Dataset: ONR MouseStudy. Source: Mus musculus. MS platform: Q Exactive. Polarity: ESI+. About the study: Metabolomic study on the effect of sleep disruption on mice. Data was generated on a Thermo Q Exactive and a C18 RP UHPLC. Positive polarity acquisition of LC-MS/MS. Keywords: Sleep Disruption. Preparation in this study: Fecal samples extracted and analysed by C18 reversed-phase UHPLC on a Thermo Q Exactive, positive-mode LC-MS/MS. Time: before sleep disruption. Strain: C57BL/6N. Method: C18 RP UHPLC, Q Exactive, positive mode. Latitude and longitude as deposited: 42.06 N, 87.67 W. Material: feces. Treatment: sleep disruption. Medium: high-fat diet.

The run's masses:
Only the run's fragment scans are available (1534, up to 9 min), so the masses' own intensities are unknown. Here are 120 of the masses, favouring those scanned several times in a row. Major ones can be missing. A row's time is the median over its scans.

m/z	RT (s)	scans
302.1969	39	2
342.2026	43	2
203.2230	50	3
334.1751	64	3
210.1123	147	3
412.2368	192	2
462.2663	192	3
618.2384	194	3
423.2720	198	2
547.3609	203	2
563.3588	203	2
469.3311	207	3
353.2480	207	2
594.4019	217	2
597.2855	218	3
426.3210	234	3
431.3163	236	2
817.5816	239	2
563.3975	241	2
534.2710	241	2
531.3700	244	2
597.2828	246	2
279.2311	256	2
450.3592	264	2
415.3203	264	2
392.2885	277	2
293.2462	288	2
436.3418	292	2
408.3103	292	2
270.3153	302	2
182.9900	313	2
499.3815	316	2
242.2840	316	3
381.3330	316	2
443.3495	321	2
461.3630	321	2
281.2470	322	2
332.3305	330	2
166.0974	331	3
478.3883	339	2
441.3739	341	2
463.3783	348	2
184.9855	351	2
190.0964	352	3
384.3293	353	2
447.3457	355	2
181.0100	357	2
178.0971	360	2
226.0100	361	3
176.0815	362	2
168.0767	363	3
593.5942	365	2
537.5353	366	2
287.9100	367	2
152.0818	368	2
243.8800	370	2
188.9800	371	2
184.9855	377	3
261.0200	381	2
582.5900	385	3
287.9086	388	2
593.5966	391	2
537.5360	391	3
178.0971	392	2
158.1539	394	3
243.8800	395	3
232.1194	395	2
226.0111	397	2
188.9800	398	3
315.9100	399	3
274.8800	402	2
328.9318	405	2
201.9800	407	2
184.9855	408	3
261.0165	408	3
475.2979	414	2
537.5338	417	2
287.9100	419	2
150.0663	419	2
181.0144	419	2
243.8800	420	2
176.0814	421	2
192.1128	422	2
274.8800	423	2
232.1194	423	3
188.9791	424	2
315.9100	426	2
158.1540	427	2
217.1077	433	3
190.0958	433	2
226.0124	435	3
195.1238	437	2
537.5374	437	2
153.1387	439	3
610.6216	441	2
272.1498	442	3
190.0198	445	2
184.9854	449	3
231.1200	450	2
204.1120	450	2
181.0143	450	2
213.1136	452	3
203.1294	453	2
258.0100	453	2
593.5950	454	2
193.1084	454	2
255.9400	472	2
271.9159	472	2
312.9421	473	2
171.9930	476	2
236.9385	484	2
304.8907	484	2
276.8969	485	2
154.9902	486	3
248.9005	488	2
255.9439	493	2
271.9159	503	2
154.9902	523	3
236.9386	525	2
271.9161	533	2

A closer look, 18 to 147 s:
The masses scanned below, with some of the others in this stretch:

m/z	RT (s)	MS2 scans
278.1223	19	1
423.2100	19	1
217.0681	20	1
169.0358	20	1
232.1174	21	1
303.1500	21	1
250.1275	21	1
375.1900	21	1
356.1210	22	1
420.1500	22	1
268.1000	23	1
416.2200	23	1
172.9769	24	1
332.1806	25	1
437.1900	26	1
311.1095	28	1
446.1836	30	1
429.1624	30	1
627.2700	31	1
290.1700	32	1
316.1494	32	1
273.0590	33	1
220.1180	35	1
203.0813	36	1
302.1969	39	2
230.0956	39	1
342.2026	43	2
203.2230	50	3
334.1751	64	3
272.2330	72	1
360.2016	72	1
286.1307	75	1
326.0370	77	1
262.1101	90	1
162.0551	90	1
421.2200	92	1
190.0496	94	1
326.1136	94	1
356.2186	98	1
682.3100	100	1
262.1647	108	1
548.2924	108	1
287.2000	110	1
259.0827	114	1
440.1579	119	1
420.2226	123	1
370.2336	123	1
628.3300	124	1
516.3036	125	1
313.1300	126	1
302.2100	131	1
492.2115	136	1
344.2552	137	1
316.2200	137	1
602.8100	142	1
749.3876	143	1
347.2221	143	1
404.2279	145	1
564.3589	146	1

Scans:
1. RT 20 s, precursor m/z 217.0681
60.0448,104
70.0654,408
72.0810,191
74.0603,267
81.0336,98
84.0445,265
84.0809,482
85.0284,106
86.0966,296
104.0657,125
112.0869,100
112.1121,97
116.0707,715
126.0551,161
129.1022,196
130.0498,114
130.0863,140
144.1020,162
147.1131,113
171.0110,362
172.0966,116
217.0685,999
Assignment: Low-mass fragments fit 126.0551 C6H8NO2+, 84.0445 C4H6NO+, 81.0336 C5H5O+, 74.0603 C3H8NO+, 70.0654 C4H8N+, 60.0448 C2H6NO+. Possible markers: 84.0445 (glutamate or glutamine fragment), 70.0654 (proline immonium).

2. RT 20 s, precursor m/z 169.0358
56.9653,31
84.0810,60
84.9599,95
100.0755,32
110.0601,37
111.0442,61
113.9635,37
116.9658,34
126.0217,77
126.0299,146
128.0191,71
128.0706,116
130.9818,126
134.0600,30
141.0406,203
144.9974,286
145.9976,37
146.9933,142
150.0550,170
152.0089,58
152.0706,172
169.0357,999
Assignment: The ion is C5H5N4O3+.

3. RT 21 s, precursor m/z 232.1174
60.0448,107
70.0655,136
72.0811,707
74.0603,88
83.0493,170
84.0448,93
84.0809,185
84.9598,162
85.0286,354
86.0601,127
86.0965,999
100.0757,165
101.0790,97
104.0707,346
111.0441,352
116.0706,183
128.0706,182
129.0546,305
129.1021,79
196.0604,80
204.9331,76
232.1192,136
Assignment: Best ion formula, uncertain: C10H18NO5+. Estimated probability 0.88.
Peak formulas, by exact mass: m/z 232.1192 C10H18NO5+ (precursor) | m/z 129.0546 C6H9O3+ | m/z 128.0706 C6H10NO2+ | m/z 116.0706 C5H10NO2+ | m/z 111.0441 C6H7O2+ | m/z 104.0707 C4H10NO2+ | m/z 100.0757 C5H10NO+ | m/z 86.0965 C5H12N+ | m/z 86.0601 C4H8NO+ | m/z 85.0286 C4H5O2+ | m/z 84.0809 C5H10N+ | m/z 84.0448 C4H6NO+ | m/z 83.0493 C5H7O+ | m/z 74.0603 C3H8NO+ | m/z 72.0811 C4H10N+ | m/z 70.0655 C4H8N+ | m/z 60.0448 C2H6NO+

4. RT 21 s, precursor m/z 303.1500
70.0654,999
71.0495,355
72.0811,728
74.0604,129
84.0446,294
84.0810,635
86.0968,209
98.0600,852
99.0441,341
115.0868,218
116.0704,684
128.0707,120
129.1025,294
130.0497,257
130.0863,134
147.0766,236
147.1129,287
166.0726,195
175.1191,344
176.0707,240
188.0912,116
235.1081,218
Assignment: Low-mass fragments fit 147.1129 C6H15N2O2+, 147.0766 C5H11N2O3+, 130.0497 C5H8NO3+, 129.1025 C6H13N2O+, 128.0707 C6H10NO2+, 116.0704 C5H10NO2+, 115.0868 C5H11N2O+, 86.0968 C5H12N+, 84.0810 C5H10N+, 84.0446 C4H6NO+, 74.0604 C3H8NO+, 72.0811 C4H10N+, 71.0495 C4H7O+, 70.0654 C4H8N+. Possible markers: 86.0968 (leucine or isoleucine immonium), 84.0810 (lysine or pipecolate immonium), 84.0446 (glutamate or glutamine fragment).

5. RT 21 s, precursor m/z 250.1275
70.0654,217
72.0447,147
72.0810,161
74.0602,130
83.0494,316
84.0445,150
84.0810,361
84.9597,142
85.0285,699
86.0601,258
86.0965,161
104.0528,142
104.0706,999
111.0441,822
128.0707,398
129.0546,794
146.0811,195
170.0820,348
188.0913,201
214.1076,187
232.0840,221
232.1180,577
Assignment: Ion C10H20NO6+, likely [M+H]+ of C10H19NO6; structure open. A better scan would help confirm this. Estimated probability 0.84.
Structure candidates for C10H19NO6 [M+H]+, most likely first: Conagenin, CC(O)C(C)C(O)C(=O)NC(C)(CO)C(=O)O, p=0.27 | other, p=0.73
Peak formulas, by exact mass: m/z 232.1180 C10H18NO5+ (loss of H2O) | m/z 214.1076 C10H16NO4+ (loss of 2 H2O) | m/z 188.0913 C8H14NO4+ (loss of C2H6O2) | m/z 170.0820 C8H12NO3+ | m/z 146.0811 C6H12NO3+ | m/z 129.0546 C6H9O3+ | m/z 128.0707 C6H10NO2+ | m/z 111.0441 C6H7O2+ | m/z 104.0706 C4H10NO2+ | m/z 86.0965 C5H12N+ | m/z 86.0601 C4H8NO+ | m/z 85.0285 C4H5O2+ | m/z 84.0810 C5H10N+ | m/z 84.0445 C4H6NO+ | m/z 83.0494 C5H7O+ | m/z 74.0602 C3H8NO+ | m/z 72.0810 C4H10N+ | m/z 72.0447 C3H6NO+ | m/z 70.0654 C4H8N+

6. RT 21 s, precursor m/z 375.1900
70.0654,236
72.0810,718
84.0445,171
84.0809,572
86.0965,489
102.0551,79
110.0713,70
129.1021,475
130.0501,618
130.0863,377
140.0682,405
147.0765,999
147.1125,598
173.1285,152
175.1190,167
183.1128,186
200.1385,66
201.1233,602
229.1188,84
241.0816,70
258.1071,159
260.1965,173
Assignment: Ion C15H27N4O7+, likely [M+H]+ of C15H26N4O7; structure open. Estimated probability 0.94. Likely class: Polypeptides.
Peak formulas, by exact mass: m/z 260.1965 C12H26N3O3+ | m/z 258.1071 C10H16N3O5+ | m/z 241.0816 C10H13N2O5+ | m/z 229.1188 C10H17N2O4+ | m/z 201.1233 C9H17N2O3+ | m/z 200.1385 C9H18N3O2+ | m/z 183.1128 C9H15N2O2+ | m/z 175.1190 C6H15N4O2+ | m/z 173.1285 C8H17N2O2+ | m/z 147.1125 C6H15N2O2+ | m/z 147.0765 C5H11N2O3+ | m/z 130.0863 C6H12NO2+ | m/z 130.0501 C5H8NO3+ | m/z 129.1021 C6H13N2O+ | m/z 110.0713 C5H8N3+ | m/z 102.0551 C4H8NO2+ | m/z 86.0965 C5H12N+ | m/z 84.0809 C5H10N+ | m/z 84.0445 C4H6NO+ | m/z 72.0810 C4H10N+ | m/z 70.0654 C4H8N+

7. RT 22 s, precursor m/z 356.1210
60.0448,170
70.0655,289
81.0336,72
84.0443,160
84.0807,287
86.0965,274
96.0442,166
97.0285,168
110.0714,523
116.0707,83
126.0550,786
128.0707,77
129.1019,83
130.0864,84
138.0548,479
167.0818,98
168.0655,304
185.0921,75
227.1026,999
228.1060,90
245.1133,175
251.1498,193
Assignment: Low-mass fragments fit 130.0864 C6H12NO2+, 128.0707 C6H10NO2+, 116.0707 C5H10NO2+, 86.0965 C5H12N+, 84.0807 C5H10N+, 84.0443 C4H6NO+, 81.0336 C5H5O+, 70.0655 C4H8N+, 60.0448 C2H6NO+. Possible markers: 86.0965 (leucine or isoleucine immonium), 84.0807 (lysine or pipecolate immonium), 84.0443 (glutamate or glutamine fragment).

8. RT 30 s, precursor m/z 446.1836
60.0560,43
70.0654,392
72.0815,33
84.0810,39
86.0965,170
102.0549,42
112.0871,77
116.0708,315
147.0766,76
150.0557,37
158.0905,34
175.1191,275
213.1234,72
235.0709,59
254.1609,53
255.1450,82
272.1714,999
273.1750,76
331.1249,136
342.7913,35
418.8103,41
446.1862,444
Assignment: Low-mass fragments fit 147.0766 C5H11N2O3+, 116.0708 C5H10NO2+, 86.0965 C5H12N+, 70.0654 C4H8N+. Possible markers: 86.0965 (leucine or isoleucine immonium), 70.0654 (proline immonium).

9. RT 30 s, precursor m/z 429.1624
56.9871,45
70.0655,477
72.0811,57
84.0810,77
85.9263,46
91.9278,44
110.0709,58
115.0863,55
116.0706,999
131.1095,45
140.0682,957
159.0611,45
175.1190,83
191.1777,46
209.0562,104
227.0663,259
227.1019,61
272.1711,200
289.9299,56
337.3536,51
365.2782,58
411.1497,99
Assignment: Low-mass fragments fit 116.0706 C5H10NO2+, 115.0863 C5H11N2O+, 110.0709 C5H8N3+, 84.0810 C5H10N+, 72.0811 C4H10N+, 70.0655 C4H8N+. Possible markers: 70.0655 (proline immonium).

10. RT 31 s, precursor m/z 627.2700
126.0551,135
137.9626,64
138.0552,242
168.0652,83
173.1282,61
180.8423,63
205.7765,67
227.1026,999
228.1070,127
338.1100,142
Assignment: Tentative formulas, best first: C36H39N2O8+ 0.11. Low-mass fragments fit 138.0552 C7H8NO2+, 126.0551 C6H8NO2+.

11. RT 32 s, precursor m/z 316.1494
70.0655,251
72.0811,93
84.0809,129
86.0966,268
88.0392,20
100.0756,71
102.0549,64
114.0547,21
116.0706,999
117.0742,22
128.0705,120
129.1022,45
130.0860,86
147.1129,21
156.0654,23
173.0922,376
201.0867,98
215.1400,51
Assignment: Ion C13H22N3O6+, likely [M+H]+ of C13H21N3O6; structure open. Estimated probability 0.94.
Peak formulas, by exact mass: m/z 215.1400 C10H19N2O3+ | m/z 201.0867 C8H13N2O4+ | m/z 173.0922 C7H13N2O3+ | m/z 130.0860 C6H12NO2+ | m/z 129.1022 C6H13N2O+ | m/z 128.0705 C6H10NO2+ | m/z 116.0706 C5H10NO2+ | m/z 102.0549 C4H8NO2+ | m/z 100.0756 C5H10NO+ | m/z 86.0966 C5H12N+ | m/z 84.0809 C5H10N+ | m/z 72.0811 C4H10N+ | m/z 70.0655 C4H8N+

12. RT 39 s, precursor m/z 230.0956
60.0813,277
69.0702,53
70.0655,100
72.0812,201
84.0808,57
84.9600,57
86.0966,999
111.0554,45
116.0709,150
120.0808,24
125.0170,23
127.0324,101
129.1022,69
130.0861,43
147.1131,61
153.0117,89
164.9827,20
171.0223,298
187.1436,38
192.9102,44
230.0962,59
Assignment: The ion is C9H16N3O2S+. Estimated probability 0.98.
Structure candidates for C9H16N3O2S [M+H]+, most likely first: Ergothioneine, C[N+](C)(C)C(Cc1c[nH]c(=S)[nH]1)C(=O)O, p=0.18 | other, p=0.82
Peak formulas, by exact mass: m/z 230.0962 C9H16N3O2S+ (precursor) | m/z 171.0223 C6H7N2O2S+ (loss of C3H9N) | m/z 153.0117 C6H5N2OS+ | m/z 130.0861 C6H12NO2+ | m/z 129.1022 C6H13N2O+ | m/z 127.0324 C5H7N2S+ | m/z 116.0709 C5H10NO2+ | m/z 111.0554 C5H7N2O+ | m/z 86.0966 C5H12N+ | m/z 84.0808 C5H10N+ | m/z 72.0812 C4H10N+ | m/z 70.0655 C4H8N+ | m/z 69.0702 C5H9+ | m/z 60.0813 C3H10N+

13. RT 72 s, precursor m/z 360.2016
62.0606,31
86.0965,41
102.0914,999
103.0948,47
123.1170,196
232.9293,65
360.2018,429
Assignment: Ion C17H30NO7+, likely [M+H]+ of C17H29NO7; structure open. Estimated probability 0.91.
Structure candidates for C17H29NO7 [M+H]+, most likely first: CC1(C)CC(OC(=O)CC(CC(=O)O)C(=O)O)CC(C)(C)N1CCO (in silico), p=0.13 | other, p=0.87
Peak formulas, by exact mass: m/z 360.2018 C17H30NO7+ (precursor) | m/z 123.1170 C9H15+ | m/z 102.0914 C5H12NO+ | m/z 86.0965 C5H12N+

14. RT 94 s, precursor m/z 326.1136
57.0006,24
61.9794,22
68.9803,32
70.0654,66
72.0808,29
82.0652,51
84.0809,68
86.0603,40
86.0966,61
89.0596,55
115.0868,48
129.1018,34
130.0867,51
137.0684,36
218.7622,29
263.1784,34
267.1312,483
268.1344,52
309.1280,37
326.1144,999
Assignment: Tentative formulas, best first: C15H18F2N3OS+ 0.54. If right, neutral C15H17F2N3OS, [M+H]+. Under C15H18F2N3OS+: assigned product ions: 267.1312 C14H17F2N2O+, 129.1018 C6H13N2O+, 115.0868 C5H11N2O+, 86.0966 C5H12N+, 86.0603 C4H8NO+, 84.0809 C5H10N+, 82.0652 C5H8N+, 72.0808 C4H10N+, 70.0654 C4H8N+.

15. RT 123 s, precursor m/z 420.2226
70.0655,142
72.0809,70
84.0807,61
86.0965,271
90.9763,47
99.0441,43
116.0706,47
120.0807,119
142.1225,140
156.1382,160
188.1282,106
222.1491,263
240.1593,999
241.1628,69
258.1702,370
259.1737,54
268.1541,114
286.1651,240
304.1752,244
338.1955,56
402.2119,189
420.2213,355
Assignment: Level 4: C19H34NO9+.
Peak formulas, by exact mass: m/z 420.2213 C19H34NO9+ (precursor) | m/z 402.2119 C19H32NO8+ (loss of H2O) | m/z 338.1955 C18H28NO5+ | m/z 304.1752 C14H26NO6+ | m/z 286.1651 C14H24NO5+ | m/z 268.1541 C14H22NO4+ | m/z 258.1702 C13H24NO4+ | m/z 240.1593 C13H22NO3+ | m/z 222.1491 C13H20NO2+ | m/z 188.1282 C9H18NO3+ | m/z 156.1382 C9H18NO+ | m/z 142.1225 C8H16NO+ | m/z 120.0807 C8H10N+ | m/z 116.0706 C5H10NO2+ | m/z 99.0441 C5H7O2+ | m/z 86.0965 C5H12N+ | m/z 84.0807 C5H10N+ | m/z 72.0809 C4H10N+ | m/z 70.0655 C4H8N+

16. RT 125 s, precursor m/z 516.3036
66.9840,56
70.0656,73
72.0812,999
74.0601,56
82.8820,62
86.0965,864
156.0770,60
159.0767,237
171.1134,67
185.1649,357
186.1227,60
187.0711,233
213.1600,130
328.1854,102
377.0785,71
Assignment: Ion C23H42N5O8+, likely [M+H]+ of C23H41N5O8; structure open. Estimated probability 0.96.
Peak formulas, by exact mass: m/z 328.1854 C15H26N3O5+ | m/z 213.1600 C11H21N2O2+ | m/z 187.0711 C7H11N2O4+ | m/z 186.1227 C8H16N3O2+ | m/z 185.1649 C10H21N2O+ | m/z 171.1134 C8H15N2O2+ | m/z 159.0767 C6H11N2O3+ | m/z 156.0770 C6H10N3O2+ | m/z 86.0965 C5H12N+ | m/z 74.0601 C3H8NO+ | m/z 72.0812 C4H10N+ | m/z 70.0656 C4H8N+

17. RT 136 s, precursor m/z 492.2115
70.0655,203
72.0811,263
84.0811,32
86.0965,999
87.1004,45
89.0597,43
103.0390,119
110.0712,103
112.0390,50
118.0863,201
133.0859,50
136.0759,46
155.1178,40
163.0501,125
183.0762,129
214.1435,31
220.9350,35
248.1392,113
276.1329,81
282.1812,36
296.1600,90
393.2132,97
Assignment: Tentative formulas, best first: C27H30N3O6+ 0.08. Low-mass fragments fit 118.0863 C5H12NO2+, 110.0712 C5H8N3+, 103.0390 C4H7O3+, 86.0965 C5H12N+, 72.0811 C4H10N+, 70.0655 C4H8N+. Possible markers: 86.0965 (leucine or isoleucine immonium), 70.0655 (proline immonium).

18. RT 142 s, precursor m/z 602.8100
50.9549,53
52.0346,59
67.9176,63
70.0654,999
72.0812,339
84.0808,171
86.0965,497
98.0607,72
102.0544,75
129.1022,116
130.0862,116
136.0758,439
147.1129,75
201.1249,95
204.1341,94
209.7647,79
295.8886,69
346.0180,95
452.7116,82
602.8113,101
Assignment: Low-mass fragments fit 147.1129 C6H15N2O2+, 136.0758 C8H10NO+, 102.0544 C4H8NO2+, 98.0607 C5H8NO+, 86.0965 C5H12N+, 84.0808 C5H10N+, 72.0812 C4H10N+, 70.0654 C4H8N+. Possible markers: 136.0758 (tyrosine immonium), 86.0965 (leucine or isoleucine immonium), 84.0808 (lysine or pipecolate immonium).

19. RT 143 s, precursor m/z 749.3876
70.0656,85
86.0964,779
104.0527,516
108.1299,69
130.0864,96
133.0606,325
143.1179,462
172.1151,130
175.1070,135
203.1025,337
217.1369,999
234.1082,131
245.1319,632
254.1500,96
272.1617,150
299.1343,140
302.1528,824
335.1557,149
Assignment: Low-mass fragments fit 130.0864 C6H12NO2+, 86.0964 C5H12N+, 70.0656 C4H8N+. Possible markers: 86.0964 (leucine or isoleucine immonium).

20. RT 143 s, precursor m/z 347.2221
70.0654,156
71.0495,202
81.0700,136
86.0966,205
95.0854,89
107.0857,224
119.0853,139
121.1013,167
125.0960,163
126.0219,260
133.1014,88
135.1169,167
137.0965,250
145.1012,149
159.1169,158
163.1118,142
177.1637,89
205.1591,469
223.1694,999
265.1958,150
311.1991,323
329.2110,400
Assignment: Level 4: C21H30O4 | [M+H]+.
Peak formulas, by exact mass: m/z 329.2110 C21H29O3+ (loss of H2O) | m/z 311.1991 C21H27O2+ (loss of 2 H2O) | m/z 265.1958 C20H25+ | m/z 223.1694 C14H23O2+ | m/z 205.1591 C14H21O+ | m/z 177.1637 C13H21+ | m/z 163.1118 C11H15O+ | m/z 159.1169 C12H15+ | m/z 145.1012 C11H13+ | m/z 137.0965 C9H13O+ | m/z 135.1169 C10H15+ | m/z 133.1014 C10H13+ | m/z 125.0960 C8H13O+ | m/z 121.1013 C9H13+ | m/z 119.0853 C9H11+ | m/z 107.0857 C8H11+ | m/z 95.0854 C7H11+ | m/z 81.0700 C6H9+ | m/z 71.0495 C4H7O+

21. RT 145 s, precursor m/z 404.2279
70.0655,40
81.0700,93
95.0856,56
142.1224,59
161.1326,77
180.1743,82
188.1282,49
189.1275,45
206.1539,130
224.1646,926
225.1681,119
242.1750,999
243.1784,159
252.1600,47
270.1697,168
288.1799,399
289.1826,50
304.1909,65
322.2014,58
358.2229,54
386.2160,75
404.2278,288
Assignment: Ion C19H34NO8+, likely [M+H]+ of C19H33NO8; structure open. Estimated probability 0.84.
Peak formulas, by exact mass: m/z 404.2278 C19H34NO8+ (precursor) | m/z 386.2160 C19H32NO7+ (loss of H2O) | m/z 358.2229 C18H32NO6+ (loss of CH2O2) | m/z 322.2014 C18H28NO4+ | m/z 304.1909 C18H26NO3+ | m/z 288.1799 C14H26NO5+ | m/z 270.1697 C14H24NO4+ | m/z 252.1600 C14H22NO3+ | m/z 242.1750 C13H24NO3+ | m/z 224.1646 C13H22NO2+ | m/z 206.1539 C13H20NO+ | m/z 189.1275 C13H17O+ | m/z 188.1282 C9H18NO3+ | m/z 180.1743 C12H22N+ | m/z 161.1326 C12H17+ | m/z 142.1224 C8H16NO+ | m/z 95.0856 C7H11+ | m/z 81.0700 C6H9+

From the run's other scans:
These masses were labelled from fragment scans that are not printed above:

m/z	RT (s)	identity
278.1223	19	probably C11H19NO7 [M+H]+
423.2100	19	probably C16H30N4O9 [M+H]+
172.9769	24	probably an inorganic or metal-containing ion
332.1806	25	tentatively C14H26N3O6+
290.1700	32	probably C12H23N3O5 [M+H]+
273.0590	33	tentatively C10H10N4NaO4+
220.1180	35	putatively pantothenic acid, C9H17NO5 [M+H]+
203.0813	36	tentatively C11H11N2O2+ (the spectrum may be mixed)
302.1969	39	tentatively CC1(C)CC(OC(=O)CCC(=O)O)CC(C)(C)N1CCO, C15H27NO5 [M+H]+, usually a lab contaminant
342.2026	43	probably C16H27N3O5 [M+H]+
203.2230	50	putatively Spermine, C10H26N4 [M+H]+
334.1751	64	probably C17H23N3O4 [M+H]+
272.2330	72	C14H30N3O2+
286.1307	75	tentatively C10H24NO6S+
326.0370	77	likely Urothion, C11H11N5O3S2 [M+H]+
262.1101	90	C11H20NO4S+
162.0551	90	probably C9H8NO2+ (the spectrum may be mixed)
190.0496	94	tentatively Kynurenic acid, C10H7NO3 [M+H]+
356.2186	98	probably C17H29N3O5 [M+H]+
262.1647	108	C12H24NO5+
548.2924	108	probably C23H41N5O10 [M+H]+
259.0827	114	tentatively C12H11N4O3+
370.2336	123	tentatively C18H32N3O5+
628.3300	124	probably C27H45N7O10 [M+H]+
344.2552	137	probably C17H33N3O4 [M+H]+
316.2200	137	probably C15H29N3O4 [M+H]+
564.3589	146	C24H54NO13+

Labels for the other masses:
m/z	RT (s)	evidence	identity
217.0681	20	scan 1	no label
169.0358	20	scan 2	probably C5H5N4O3+
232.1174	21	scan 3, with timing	probably [M+H-H2O]+ of the molecule that gives 250.1275 (C10H19NO6)
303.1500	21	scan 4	no label
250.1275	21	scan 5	probably C10H19NO6 [M+H]+
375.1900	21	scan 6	probably C15H26N4O7 [M+H]+
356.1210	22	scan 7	no label
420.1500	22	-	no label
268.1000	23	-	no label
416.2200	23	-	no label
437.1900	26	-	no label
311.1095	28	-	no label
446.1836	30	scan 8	no label
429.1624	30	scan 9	no label
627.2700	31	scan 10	no label
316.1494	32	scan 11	probably C13H21N3O6 [M+H]+
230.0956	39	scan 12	C9H16N3O2S+
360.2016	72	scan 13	probably C17H29NO7 [M+H]+
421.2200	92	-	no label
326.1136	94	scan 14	no label
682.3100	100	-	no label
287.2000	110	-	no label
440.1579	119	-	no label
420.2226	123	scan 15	C19H34NO9+
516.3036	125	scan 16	probably C23H41N5O8 [M+H]+
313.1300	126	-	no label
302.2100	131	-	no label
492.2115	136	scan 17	no label
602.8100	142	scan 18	no label
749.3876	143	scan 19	no label
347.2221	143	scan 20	probably C21H30O4 [M+H]+
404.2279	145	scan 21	probably C19H33NO8 [M+H]+

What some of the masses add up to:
- At 21 s, 2 masses probably come from one molecule, C10H19NO6: 250.1275 [M+H]+ and 232.1174 [M+H-H2O]+.